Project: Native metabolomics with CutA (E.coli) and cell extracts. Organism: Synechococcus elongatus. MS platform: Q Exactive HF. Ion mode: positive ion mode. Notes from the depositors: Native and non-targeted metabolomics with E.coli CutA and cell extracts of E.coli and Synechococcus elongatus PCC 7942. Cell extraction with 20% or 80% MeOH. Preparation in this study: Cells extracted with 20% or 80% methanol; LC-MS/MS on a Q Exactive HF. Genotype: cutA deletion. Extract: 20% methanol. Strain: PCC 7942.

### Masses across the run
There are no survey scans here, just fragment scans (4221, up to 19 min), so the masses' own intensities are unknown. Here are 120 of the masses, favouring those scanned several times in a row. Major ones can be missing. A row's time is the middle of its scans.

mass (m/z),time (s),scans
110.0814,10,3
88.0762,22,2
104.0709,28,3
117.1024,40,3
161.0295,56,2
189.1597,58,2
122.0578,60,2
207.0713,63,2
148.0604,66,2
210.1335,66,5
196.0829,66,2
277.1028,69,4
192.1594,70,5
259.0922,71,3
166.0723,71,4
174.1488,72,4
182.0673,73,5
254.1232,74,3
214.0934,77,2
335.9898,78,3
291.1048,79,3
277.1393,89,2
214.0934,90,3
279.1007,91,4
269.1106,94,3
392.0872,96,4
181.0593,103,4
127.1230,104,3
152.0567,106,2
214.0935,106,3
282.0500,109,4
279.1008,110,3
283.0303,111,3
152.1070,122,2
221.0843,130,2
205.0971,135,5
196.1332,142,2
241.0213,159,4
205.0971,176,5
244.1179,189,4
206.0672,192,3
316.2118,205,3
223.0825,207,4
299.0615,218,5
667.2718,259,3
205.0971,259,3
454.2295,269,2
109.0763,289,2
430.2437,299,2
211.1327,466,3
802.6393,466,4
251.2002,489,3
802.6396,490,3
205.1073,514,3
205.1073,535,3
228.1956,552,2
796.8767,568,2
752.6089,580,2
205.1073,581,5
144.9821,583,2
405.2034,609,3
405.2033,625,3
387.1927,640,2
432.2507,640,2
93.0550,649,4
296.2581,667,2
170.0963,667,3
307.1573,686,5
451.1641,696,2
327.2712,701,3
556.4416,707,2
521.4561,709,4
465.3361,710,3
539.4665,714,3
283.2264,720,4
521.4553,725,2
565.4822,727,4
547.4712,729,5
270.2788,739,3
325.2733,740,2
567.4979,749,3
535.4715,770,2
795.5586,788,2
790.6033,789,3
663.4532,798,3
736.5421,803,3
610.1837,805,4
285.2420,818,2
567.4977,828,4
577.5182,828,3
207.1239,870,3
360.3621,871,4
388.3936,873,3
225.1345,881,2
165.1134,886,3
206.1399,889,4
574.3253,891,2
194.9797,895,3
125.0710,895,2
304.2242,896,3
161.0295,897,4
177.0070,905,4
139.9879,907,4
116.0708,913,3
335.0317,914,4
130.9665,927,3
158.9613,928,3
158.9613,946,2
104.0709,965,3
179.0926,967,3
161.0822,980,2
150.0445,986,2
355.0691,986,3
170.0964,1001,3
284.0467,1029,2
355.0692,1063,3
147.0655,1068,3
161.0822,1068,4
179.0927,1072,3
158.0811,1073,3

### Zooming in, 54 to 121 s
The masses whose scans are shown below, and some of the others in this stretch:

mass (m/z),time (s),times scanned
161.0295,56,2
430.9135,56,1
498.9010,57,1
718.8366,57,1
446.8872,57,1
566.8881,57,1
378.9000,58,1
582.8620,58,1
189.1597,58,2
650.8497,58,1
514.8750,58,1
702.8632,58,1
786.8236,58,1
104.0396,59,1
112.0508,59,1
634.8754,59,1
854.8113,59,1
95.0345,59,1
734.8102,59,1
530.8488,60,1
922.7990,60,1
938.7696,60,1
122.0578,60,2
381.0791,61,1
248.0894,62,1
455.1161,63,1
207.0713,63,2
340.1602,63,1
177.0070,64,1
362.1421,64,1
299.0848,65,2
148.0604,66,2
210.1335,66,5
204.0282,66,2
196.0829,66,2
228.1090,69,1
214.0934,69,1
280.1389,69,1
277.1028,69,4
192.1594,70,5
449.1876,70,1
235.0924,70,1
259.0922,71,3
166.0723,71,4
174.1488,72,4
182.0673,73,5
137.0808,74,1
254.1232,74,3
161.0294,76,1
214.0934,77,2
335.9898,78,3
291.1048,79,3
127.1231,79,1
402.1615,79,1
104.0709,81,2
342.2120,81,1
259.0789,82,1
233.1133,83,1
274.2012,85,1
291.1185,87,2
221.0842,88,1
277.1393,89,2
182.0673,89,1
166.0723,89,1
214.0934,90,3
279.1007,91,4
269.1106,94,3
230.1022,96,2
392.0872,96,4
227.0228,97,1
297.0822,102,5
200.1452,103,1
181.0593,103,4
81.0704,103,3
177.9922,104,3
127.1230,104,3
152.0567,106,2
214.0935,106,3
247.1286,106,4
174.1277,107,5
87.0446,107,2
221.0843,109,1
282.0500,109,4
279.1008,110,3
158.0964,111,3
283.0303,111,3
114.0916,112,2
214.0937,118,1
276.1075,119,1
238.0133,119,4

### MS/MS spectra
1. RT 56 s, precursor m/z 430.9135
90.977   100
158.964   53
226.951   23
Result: Reads as salt cluster ion.

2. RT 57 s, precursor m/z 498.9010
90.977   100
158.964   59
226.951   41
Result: Reads as salt cluster ion.

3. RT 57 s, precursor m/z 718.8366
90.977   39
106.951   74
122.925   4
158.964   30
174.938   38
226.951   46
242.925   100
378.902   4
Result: Likely salt cluster ion: C10H10O20Na10K+.

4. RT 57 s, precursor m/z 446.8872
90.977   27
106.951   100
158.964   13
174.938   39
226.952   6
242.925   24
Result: Reads as inorganic or metal-containing ion.

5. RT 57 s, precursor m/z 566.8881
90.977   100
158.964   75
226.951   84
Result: Reads as salt cluster ion.

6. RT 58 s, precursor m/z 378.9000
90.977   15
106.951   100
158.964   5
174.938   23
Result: Reads as inorganic or metal-containing ion.

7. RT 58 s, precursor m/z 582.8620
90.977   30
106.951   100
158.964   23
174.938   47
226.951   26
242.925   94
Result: Reads as inorganic or metal-containing ion.

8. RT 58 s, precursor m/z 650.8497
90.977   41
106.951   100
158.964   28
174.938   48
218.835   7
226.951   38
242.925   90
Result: Reads as inorganic or metal-containing ion.

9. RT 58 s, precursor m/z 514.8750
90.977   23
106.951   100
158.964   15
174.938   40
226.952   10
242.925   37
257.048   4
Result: Reads as inorganic or metal-containing ion.

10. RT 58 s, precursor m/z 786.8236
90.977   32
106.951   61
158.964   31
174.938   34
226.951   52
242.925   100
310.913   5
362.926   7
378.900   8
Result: Likely salt cluster ion: C11H7O18F6Na9K+.

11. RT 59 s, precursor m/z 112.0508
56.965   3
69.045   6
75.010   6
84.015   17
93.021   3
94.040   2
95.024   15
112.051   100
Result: Likely formula C4H5N3O ([M+H]+, ion C4H6N3O+).

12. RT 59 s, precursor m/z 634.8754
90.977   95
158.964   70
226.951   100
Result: Reads as salt cluster ion.

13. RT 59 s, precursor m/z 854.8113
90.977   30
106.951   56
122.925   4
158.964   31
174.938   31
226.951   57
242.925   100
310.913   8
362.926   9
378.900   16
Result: Likely salt cluster ion: C12H12O24Na12K+.

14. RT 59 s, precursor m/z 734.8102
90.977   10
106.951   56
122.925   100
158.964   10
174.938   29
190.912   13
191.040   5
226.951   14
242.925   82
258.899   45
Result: Likely salt cluster ion: C10O10F15Na4K2+.

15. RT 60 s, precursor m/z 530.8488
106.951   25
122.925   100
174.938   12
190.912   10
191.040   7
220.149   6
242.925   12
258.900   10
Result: Reads as inorganic or metal-containing ion.

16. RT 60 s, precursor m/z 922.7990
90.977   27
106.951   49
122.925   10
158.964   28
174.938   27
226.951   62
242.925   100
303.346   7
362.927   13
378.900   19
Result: Likely salt cluster ion: C13H9O22F6Na11K+.

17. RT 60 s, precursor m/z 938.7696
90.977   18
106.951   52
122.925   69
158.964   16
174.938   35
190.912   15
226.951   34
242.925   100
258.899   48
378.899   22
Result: Likely salt cluster ion: C13H13O26Na12K2+.

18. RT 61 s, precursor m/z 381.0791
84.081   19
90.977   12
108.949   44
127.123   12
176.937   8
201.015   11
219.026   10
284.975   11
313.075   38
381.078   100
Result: Losses from the precursor: C6H10O5 to 219.026. Fragments with one fitting formula: 127.123 C7H15N2+, 84.081 C5H10N+. Commonly read as 84.081 (lysine or pipecolate immonium), though other structures fit.

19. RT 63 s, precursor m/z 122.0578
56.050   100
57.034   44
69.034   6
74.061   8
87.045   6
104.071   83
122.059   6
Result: Tentative composition C7H8NO+.
Peaks: 56.050 = C3H6N+ (loss of C4H2O); 57.034 = C3H5O+ (loss of C4H3N); 69.034 = C4H5O+ (loss of C3H3N)

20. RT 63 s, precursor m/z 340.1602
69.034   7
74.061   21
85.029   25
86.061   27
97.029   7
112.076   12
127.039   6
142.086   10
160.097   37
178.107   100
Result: Likely formula C13H25NO9 ([M+H]+, ion C13H26NO9+).
Peaks: 69.034 = C4H5O+; 74.061 = C3H8NO+; 85.029 = C4H5O2+; 86.061 = C4H8NO+; 97.029 = C5H5O2+; 112.076 = C6H10NO+; 127.039 = C6H7O3+; 142.086 = C7H12NO2+; 160.097 = C7H14NO3+; 178.107 = C7H16NO4+

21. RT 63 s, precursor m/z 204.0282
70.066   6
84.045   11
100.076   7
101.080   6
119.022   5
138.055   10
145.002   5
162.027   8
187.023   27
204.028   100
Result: Ion formula C6H7KN5O+; adduct and structure open. This ion alone may not settle the call.

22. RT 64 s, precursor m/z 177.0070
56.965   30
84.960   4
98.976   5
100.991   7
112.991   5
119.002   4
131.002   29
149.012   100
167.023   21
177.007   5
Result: Likely calcium adduct ion: CaC4H9O5+.

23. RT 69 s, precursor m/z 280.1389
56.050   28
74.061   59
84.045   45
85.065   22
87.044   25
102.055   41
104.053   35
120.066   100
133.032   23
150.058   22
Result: Likely formula C11H21NO7 ([M+H]+, ion C11H22NO7+).
Peaks: 56.050 = C3H6N+; 74.061 = C3H8NO+; 84.045 = C4H6NO+; 85.065 = C5H9O+; 87.044 = C4H7O2+; 102.055 = C4H8NO2+; 120.066 = C4H10NO3+

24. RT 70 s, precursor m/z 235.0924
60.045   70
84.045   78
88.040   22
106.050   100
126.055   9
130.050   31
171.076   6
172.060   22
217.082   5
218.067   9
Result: Tentatively H-glu-ser-oh, NC(CCC(=O)O)C(=O)NC(CO)C(=O)O or a related isomer (C8H14N2O6, [M+H]+). Likely class: Carboxylic acids and derivatives.
Peaks: 60.045 = C2H6NO+; 84.045 = C4H6NO+; 88.040 = C3H6NO2+; 106.050 = C3H8NO3+; 126.055 = C6H8NO2+; 130.050 = C5H8NO3+; 171.076 = C7H11N2O3+ (loss of CH2O2 + H2O); 172.060 = C7H10NO4+ (loss of CH5NO2); 217.082 = C8H13N2O5+ (loss of H2O); 218.067 = C8H12NO6+ (loss of NH3)

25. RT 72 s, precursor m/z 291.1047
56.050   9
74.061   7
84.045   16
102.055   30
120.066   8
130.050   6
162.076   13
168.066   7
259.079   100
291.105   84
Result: Losses from the precursor: CH4O to 259.079. Fragments with one fitting formula: 168.066 C8H10NO3+, 130.050 C5H8NO3+, 120.066 C4H10NO3+, 84.045 C4H6NO+, 74.061 C3H8NO+. Commonly read as 84.045 (glutamate or glutamine fragment), though other structures fit.

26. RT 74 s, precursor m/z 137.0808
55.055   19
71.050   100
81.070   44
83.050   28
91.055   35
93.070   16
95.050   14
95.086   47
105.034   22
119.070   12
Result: Likely formula C5H12O4 ([M+H]+, ion C5H13O4+).

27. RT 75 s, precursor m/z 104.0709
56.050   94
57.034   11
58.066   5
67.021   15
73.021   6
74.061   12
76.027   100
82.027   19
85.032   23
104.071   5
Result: Tentative composition C4H10NO2+. Some main peaks are unassigned, so the spectrum may be mixed.

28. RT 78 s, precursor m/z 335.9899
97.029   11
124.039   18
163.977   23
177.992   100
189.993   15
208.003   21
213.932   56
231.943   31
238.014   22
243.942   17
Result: Reads as inorganic or metal-containing ion.

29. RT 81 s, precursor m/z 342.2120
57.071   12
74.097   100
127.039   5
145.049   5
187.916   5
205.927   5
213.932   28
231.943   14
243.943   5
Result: Fragments with one fitting formula: 127.039 C6H7O3+, 74.097 C4H12N+.

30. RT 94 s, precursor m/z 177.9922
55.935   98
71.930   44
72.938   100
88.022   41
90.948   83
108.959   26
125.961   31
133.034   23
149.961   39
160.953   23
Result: Reads as inorganic or metal-containing ion.

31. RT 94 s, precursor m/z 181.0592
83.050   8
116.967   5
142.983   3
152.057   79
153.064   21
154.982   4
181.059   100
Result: Losses from the precursor: CO to 153.064. Fragments with one fitting formula: 83.050 C5H7O+.

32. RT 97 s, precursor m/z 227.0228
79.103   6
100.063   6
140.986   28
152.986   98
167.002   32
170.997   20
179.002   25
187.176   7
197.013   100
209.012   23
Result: Reads as metal adduct ion.

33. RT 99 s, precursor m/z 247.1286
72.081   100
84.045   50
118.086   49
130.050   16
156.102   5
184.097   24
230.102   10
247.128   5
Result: [M+H]+ of C10H18N2O5, probably gamma-glutamylvaline, CC(C)C(NC(=O)CCC(N)C(=O)O)C(=O)O.
Possible structures for C10H18N2O5 [M+H]+ (probability): gamma-glutamylvaline, CC(C)C(NC(=O)CCC(N)C(=O)O)C(=O)O: 71%; 2-amino-5-[[(1S)-1-carboxybutyl]amino]-5-oxopentanoic acid, CCCC(NC(=O)CCC(N)C(=O)O)C(=O)O: 4%; none of these: 25%
Peaks: 72.081 = C4H10N+ valine immonium; 84.045 = C4H6NO+; 118.086 = C5H12NO2+; 130.050 = C5H8NO3+; 156.102 = C8H14NO2+ (loss of C2H5NO3); 184.097 = C9H14NO3+ (loss of CH5NO2); 230.102 = C10H16NO5+ (loss of NH3); 247.128 = C10H19N2O5+ precursor

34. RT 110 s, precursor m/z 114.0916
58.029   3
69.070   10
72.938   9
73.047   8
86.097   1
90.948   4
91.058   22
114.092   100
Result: Likely formula C6H11NO ([M+H]+, ion C6H12NO+).

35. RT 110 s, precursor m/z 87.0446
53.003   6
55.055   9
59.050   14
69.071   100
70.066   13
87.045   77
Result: Losses from the precursor: CO to 59.050.

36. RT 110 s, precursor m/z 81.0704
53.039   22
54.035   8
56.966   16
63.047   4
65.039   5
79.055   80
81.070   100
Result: Losses from the precursor: C2H4 to 53.039. Fragments with one fitting formula: 79.055 C6H7+.

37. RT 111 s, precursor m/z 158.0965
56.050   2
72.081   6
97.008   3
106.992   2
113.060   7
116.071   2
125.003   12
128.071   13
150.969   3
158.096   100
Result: No confident match or formula.

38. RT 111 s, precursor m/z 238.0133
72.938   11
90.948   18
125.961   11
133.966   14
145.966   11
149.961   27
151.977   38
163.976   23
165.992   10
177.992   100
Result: Reads as inorganic or metal-containing ion.

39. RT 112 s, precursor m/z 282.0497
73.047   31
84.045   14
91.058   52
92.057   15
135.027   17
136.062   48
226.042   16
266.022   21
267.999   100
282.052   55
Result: Fragments with one fitting formula: 136.062 C5H6N5+. Commonly read as 136.062 (protonated adenine), though other structures fit.

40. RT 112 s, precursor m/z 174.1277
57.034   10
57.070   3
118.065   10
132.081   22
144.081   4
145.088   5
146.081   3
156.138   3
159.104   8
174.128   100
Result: [M+H]+ of C12H15N, probably 2,2,4-Trimethyl-1,2-dihydroquinoline, CC1=CC(C)(C)Nc2ccccc21.
Possible structures for C12H15N [M+H]+ (probability): 2,2,4-Trimethyl-1,2-dihydroquinoline, CC1=CC(C)(C)Nc2ccccc21: 75%; none of these: 25%
Peaks: 57.070 = C4H9+; 118.065 = C8H8N+ (loss of C4H8); 132.081 = C9H10N+ (loss of C3H6); 144.081 = C10H10N+ (loss of C2H6); 145.088 = C10H11N+•; 159.104 = C11H13N+•; 174.128 = C12H16N+ precursor

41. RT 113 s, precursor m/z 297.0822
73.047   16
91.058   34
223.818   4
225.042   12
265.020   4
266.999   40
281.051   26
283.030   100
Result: Likely iron adduct ion: FeC10H25O4S+.

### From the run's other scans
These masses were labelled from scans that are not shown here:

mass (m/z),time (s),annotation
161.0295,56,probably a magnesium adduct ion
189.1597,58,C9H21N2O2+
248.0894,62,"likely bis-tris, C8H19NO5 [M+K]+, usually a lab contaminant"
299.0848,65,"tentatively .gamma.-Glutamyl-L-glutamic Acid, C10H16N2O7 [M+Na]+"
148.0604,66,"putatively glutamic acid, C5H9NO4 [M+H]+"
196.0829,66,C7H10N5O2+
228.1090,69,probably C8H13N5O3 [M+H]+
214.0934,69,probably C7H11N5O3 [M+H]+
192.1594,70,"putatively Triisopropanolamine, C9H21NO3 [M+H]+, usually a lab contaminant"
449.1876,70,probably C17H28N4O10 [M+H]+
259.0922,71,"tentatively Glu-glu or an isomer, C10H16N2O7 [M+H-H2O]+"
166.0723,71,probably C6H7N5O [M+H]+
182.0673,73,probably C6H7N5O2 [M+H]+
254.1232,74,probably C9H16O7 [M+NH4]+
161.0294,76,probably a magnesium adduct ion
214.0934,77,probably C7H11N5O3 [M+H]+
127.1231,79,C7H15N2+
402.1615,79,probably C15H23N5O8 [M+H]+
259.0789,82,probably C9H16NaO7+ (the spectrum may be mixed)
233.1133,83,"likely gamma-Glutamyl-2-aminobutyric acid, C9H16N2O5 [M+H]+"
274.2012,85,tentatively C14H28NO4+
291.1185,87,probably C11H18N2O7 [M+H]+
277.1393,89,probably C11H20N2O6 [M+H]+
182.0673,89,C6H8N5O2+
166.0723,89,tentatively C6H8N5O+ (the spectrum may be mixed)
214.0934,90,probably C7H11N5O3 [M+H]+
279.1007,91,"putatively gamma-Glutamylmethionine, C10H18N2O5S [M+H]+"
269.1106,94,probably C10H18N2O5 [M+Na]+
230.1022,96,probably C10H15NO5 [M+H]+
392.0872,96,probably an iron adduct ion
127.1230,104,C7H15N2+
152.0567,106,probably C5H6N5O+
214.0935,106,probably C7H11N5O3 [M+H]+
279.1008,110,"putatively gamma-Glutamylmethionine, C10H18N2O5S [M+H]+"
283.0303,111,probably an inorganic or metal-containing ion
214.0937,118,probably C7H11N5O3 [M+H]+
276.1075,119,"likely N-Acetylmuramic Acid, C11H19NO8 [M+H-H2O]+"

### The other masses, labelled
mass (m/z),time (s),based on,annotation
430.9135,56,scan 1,probably a salt cluster ion
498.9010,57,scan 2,probably a salt cluster ion
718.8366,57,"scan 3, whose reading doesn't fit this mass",unassigned
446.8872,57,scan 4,probably an inorganic or metal-containing ion
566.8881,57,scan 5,probably a salt cluster ion
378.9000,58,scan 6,probably an inorganic or metal-containing ion
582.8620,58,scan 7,probably an inorganic or metal-containing ion
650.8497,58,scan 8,probably an inorganic or metal-containing ion
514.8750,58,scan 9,probably an inorganic or metal-containing ion
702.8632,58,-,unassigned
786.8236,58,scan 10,probably a salt cluster ion
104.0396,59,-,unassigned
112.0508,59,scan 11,probably C4H5N3O [M+H]+
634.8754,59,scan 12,probably a salt cluster ion
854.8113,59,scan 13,probably a salt cluster ion
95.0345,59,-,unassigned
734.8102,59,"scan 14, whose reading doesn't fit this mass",unassigned
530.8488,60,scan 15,probably an inorganic or metal-containing ion
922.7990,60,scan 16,probably a salt cluster ion
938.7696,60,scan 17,probably a salt cluster ion
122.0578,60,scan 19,tentatively C7H8NO+
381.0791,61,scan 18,unassigned
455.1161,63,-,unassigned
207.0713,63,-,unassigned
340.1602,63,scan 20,probably C13H25NO9 [M+H]+
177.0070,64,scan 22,probably a calcium adduct ion
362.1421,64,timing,probably [M+Na]+ of the molecule that gives 340.1602 (C13H25NO9)
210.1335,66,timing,"probably [M+H]+ of the molecule that gives 248.0894 (likely bis-tris), usually a lab contaminant"
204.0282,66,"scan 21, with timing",probably [M+K]+ of the molecule that gives 166.0723 (C6H7N5O)
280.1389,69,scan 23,probably C11H21NO7 [M+H]+
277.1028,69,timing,probably [M+H]+ of the molecule that gives 299.0848 (tentatively .gamma.-Glutamyl-L-glutamic Acid)
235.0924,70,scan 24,"tentatively H-glu-ser-oh or an isomer, C8H14N2O6 [M+H]+"
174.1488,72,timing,"probably [M+H-H2O]+ of the molecule that gives 192.1594 (putatively Triisopropanolamine), usually a lab contaminant"
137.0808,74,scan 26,probably C5H12O4 [M+H]+
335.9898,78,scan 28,probably an inorganic or metal-containing ion
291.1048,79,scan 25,unassigned
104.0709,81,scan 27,tentatively C4H10NO2+ (the spectrum may be mixed)
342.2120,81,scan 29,unassigned
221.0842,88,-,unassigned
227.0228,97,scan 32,probably a metal adduct ion
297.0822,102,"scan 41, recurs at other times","probably an iron adduct ion (perhaps background, or a peak's tail)"
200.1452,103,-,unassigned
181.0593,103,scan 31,unassigned
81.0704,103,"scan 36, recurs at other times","unassigned (perhaps background, or a peak's tail)"
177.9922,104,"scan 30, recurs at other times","probably an inorganic or metal-containing ion (perhaps background, or a peak's tail)"
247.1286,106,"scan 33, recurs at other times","likely gamma-glutamylvaline, C10H18N2O5 [M+H]+ (perhaps background, or a peak's tail)"
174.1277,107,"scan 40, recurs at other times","likely 2,2,4-Trimethyl-1,2-dihydroquinoline, C12H15N [M+H]+, usually a lab contaminant (perhaps background, or a peak's tail)"
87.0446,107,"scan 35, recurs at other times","unassigned (perhaps background, or a peak's tail)"
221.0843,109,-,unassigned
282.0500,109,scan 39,unassigned
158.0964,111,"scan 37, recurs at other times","unassigned (perhaps background, or a peak's tail)"
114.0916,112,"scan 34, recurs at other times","probably C6H11NO [M+H]+ (perhaps background, or a peak's tail)"
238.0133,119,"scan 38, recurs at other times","probably an inorganic or metal-containing ion (perhaps background, or a peak's tail)"

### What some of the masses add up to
- At 62 s, 2 masses probably come from one molecule, likely bis-tris (C8H19NO5), usually a lab contaminant: 248.0894 [M+K]+ and 210.1335 [M+H]+.
- At 63 s, 2 masses probably come from one molecule, C13H25NO9: 340.1602 [M+H]+ and 362.1421 [M+Na]+.
- At 65 s, 2 masses probably come from one molecule, tentatively .gamma.-Glutamyl-L-glutamic Acid (C10H16N2O7): 299.0848 [M+Na]+ and 277.1028 [M+H]+.
- At 70 s, 2 masses probably come from one molecule, putatively Triisopropanolamine (C9H21NO3), usually a lab contaminant: 192.1594 [M+H]+ and 174.1488 [M+H-H2O]+.
- At 71 s, 2 masses probably come from one molecule, C6H7N5O: 166.0723 [M+H]+ and 204.0282 [M+K]+.